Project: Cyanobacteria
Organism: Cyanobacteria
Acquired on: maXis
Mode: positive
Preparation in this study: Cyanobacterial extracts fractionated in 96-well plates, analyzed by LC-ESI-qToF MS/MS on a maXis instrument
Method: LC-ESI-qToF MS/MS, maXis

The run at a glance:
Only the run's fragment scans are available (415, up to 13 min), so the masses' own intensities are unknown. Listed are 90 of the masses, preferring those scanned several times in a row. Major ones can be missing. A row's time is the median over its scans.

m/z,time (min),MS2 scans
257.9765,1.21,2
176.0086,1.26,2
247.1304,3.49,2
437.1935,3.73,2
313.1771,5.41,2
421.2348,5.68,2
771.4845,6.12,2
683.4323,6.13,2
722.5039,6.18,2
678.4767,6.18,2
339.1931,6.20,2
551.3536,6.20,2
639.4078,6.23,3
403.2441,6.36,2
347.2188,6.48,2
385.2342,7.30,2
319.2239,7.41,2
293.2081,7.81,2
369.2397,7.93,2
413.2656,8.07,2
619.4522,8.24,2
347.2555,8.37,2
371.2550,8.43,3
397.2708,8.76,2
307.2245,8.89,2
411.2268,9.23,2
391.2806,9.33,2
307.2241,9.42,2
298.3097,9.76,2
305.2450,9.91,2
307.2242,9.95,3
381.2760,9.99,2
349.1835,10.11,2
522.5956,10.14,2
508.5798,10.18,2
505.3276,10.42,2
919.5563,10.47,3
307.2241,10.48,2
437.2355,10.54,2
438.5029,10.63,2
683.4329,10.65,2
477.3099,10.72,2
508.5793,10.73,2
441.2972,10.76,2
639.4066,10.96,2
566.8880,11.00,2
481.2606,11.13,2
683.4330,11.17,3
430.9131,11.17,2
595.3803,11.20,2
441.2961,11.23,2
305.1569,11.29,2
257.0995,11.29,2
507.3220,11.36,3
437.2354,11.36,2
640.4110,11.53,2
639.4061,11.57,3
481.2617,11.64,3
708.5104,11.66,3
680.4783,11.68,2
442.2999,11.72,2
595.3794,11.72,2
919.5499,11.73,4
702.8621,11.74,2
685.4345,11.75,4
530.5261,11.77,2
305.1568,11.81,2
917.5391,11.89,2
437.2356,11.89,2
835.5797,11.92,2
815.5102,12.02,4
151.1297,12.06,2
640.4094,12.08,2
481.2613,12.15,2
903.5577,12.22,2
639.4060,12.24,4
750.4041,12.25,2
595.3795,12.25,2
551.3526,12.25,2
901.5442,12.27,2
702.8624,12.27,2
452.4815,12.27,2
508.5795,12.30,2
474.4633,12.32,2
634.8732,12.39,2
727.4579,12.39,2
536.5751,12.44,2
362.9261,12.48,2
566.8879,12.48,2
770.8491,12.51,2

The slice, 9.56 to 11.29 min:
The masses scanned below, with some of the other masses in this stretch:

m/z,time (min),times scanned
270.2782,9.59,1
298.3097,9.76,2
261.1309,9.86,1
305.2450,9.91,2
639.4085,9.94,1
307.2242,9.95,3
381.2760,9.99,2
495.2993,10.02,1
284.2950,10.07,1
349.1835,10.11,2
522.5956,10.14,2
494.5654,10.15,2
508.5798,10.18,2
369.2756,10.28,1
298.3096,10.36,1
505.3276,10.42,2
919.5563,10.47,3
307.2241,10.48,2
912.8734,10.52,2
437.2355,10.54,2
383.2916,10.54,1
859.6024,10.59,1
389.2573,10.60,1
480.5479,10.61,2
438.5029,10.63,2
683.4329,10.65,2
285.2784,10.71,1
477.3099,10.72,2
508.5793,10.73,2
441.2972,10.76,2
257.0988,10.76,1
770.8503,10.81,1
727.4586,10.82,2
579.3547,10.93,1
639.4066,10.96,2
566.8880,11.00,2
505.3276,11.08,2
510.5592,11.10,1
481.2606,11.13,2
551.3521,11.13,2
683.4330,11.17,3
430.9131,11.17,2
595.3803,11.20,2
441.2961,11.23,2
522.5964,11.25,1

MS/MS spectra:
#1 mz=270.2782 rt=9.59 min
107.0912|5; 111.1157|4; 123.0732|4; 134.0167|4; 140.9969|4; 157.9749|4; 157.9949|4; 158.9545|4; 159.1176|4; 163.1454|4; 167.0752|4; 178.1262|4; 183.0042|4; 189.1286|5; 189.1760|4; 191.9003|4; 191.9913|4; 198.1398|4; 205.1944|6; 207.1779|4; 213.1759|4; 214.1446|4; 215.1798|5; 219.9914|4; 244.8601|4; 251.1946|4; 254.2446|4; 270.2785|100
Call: Tentative composition C17H36NO+. This scan alone may not settle the call.

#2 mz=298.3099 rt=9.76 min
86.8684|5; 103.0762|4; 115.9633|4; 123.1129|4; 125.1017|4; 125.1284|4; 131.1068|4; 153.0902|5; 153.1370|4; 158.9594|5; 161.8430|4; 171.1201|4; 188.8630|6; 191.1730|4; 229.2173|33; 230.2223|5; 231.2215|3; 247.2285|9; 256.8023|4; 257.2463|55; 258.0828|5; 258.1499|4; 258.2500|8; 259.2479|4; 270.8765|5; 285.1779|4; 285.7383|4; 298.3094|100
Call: Tentative composition C19H40NO+.

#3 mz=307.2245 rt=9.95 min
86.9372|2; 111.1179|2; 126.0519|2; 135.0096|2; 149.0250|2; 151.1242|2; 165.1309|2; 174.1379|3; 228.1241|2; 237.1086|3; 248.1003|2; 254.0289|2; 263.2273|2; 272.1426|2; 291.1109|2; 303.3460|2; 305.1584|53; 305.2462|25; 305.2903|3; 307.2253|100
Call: Tentative composition C19H31O3+. This scan alone may not settle the call.

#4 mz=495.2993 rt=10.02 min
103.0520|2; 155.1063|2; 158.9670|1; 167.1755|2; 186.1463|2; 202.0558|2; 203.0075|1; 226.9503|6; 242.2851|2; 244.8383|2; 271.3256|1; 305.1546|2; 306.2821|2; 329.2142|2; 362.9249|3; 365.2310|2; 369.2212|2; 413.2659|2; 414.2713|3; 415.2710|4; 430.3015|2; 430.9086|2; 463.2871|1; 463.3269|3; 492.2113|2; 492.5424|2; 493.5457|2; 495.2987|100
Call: Ion formula C29H45NaO3P+; adduct and structure open. Another ion of the same compound would help confirm this.

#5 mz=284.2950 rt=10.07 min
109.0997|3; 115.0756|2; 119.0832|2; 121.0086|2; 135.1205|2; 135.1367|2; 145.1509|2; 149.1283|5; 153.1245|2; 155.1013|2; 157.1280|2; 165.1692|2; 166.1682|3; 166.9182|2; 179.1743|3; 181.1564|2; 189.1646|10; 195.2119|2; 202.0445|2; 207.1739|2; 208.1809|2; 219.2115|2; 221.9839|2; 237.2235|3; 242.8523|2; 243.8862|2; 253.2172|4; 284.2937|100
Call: Tentative composition C18H38NO+. This scan alone may not settle the call.

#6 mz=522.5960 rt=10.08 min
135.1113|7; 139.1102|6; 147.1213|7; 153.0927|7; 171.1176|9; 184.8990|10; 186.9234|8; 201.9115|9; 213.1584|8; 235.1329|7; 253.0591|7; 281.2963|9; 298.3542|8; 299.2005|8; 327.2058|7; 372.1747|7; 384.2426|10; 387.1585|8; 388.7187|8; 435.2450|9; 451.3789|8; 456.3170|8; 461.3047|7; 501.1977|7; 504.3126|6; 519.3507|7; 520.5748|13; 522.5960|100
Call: Tentative composition C36H76N+. This scan alone may not settle the call.

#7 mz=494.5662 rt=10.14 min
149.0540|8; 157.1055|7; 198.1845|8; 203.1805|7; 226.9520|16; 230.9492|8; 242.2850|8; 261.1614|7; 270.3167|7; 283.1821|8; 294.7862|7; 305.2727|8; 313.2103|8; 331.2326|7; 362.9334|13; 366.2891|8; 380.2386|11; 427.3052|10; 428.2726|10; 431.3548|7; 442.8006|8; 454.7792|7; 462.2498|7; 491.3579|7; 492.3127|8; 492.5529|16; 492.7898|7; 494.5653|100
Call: Tentative composition C34H72N+.

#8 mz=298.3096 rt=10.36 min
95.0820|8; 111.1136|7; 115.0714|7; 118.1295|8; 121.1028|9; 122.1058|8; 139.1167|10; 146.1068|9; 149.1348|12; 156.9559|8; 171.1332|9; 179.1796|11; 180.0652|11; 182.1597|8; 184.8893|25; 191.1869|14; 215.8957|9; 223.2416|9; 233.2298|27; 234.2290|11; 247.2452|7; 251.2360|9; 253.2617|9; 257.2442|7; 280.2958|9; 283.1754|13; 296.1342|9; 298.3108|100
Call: Tentative composition C19H40NO+. Much of the strong signal is not assigned to this ion.

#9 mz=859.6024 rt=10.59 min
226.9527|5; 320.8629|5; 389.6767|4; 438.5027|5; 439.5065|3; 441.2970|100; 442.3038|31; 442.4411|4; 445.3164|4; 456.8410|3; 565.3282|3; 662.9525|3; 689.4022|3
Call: Ion formula C52H84NaO8+; adduct and structure open. Estimated probability 0.98. Likely class: Benzene and substituted derivatives.

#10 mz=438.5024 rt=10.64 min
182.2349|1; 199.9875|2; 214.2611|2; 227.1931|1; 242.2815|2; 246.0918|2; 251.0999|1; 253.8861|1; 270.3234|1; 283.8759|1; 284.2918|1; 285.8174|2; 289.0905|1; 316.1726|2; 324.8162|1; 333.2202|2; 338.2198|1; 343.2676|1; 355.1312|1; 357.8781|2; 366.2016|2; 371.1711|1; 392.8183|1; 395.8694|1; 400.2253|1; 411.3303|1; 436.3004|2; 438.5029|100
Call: Tentative composition C30H64N+. This scan alone may not settle the call.

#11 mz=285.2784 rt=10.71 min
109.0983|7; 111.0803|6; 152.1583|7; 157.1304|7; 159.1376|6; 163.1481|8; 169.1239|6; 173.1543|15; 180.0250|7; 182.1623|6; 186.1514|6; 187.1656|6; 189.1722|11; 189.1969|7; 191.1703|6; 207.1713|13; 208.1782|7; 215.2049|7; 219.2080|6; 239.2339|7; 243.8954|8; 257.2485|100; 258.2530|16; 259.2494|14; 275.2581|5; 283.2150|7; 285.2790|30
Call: [M+H]+ of C18H36O2; a weak lead is ethyl hexadecanoate, CCCCCCCCCCCCCCCC(=O)OCC or something close to it. Estimated probability 0.57. Likely class: Fatty Acyls.
Peaks: 285.2790 C18H37O2+ precursor | 257.2485 C16H33O2+ | 219.2080 C16H27+ | 173.1543 C10H21O2+ | 159.1376 C9H19O2+ | 111.0803 C7H11O+

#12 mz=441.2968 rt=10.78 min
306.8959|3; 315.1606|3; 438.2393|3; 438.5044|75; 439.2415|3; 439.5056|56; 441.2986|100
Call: Tentative composition C26H42NaO4+. This scan alone may not settle the call. Much of the strong signal is not assigned to this ion.

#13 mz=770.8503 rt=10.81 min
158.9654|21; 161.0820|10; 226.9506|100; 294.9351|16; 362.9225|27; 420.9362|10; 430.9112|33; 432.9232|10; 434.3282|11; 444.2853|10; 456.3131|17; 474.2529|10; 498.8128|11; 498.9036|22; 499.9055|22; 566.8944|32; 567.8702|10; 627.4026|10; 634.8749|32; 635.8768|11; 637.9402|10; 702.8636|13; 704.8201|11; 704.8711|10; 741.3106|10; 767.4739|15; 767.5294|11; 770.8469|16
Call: Reads as salt cluster ion. This scan alone may not settle the call. Estimated probability 0.88.

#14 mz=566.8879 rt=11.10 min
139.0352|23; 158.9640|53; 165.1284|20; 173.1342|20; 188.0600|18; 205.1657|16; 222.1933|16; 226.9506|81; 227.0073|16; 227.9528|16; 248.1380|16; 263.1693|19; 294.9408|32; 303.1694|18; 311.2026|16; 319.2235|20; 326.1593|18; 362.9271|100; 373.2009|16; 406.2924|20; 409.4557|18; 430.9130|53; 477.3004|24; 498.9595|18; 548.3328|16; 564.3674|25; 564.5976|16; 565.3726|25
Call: Reads as salt cluster ion. This scan alone may not settle the call. Estimated probability 0.71.

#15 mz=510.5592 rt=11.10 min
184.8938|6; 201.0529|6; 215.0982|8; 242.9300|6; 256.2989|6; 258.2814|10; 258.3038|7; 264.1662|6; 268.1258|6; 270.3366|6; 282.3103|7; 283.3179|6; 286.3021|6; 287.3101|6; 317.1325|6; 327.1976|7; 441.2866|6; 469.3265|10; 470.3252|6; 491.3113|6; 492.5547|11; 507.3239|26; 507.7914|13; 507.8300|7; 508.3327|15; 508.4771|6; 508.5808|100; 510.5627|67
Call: Tentative composition C34H72NO+. This scan alone may not settle the call. Much of the strong signal is not assigned to this ion.

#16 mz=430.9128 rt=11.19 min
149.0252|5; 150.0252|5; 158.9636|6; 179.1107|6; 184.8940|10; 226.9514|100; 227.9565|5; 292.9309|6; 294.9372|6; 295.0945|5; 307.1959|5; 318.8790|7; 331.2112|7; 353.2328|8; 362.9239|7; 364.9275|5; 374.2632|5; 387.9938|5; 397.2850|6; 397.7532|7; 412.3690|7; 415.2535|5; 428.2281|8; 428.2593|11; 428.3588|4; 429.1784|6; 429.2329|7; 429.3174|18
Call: Reads as salt cluster ion. This scan alone may not settle the call. Estimated probability 0.63.

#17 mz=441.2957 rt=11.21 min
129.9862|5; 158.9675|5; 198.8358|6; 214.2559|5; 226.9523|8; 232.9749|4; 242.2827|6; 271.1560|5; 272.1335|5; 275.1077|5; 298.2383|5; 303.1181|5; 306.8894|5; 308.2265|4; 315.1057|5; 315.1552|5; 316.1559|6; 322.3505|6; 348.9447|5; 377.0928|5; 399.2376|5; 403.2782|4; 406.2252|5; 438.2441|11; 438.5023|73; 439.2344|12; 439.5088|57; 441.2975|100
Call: Tentative composition C26H42NaO4+. This scan alone may not settle the call. Much of the strong signal is not assigned to this ion.

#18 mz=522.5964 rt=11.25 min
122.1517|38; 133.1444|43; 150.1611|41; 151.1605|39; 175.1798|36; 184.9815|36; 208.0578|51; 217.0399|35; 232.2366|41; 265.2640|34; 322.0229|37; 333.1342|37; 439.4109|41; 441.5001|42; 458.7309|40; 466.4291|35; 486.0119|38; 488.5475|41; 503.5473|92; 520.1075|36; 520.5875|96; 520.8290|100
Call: Tentative composition C36H76N+. This scan alone may not settle the call.

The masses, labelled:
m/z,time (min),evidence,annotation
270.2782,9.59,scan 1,tentatively C17H36NO+
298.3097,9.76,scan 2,tentatively C19H40NO+
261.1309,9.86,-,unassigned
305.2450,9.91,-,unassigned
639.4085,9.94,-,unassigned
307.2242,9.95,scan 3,tentatively C19H31O3+
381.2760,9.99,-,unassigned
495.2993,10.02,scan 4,probably C29H45NaO3P+
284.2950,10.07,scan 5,tentatively C18H38NO+
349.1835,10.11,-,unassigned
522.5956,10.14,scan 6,tentatively C36H76N+
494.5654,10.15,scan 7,tentatively C34H72N+
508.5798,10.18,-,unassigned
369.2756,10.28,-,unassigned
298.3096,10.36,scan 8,tentatively C19H40NO+ (the spectrum may be mixed)
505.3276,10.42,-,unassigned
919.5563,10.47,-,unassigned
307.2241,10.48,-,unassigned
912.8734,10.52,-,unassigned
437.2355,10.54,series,"likely an ethoxylated polymer, one of a series 44.026 Da apart in neutral mass"
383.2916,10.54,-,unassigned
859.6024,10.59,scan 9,C52H84NaO8+
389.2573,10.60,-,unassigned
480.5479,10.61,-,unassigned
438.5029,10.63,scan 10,tentatively C30H64N+
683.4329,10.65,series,"likely an ethoxylated polymer, one of a series 44.026 Da apart in neutral mass"
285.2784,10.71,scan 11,"tentatively ethyl hexadecanoate or an isomer, C18H36O2 [M+H]+"
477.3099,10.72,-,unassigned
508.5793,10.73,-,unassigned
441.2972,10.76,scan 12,tentatively C26H42NaO4+ (the spectrum may be mixed)
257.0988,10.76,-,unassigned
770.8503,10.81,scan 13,probably a salt cluster ion
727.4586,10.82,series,"likely an ethoxylated polymer, one of a series 44.026 Da apart in neutral mass"
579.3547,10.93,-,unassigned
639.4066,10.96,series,"likely an ethoxylated polymer, one of a series 44.026 Da apart in neutral mass"
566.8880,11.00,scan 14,probably a salt cluster ion
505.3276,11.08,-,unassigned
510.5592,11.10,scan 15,tentatively C34H72NO+ (the spectrum may be mixed)
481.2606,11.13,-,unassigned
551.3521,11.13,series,"likely an ethoxylated polymer, one of a series 44.026 Da apart in neutral mass"
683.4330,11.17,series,"likely an ethoxylated polymer, one of a series 44.026 Da apart in neutral mass"
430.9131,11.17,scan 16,probably a salt cluster ion
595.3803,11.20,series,"likely an ethoxylated polymer, one of a series 44.026 Da apart in neutral mass"
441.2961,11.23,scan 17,tentatively C26H42NaO4+ (the spectrum may be mixed)
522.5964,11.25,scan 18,tentatively C36H76N+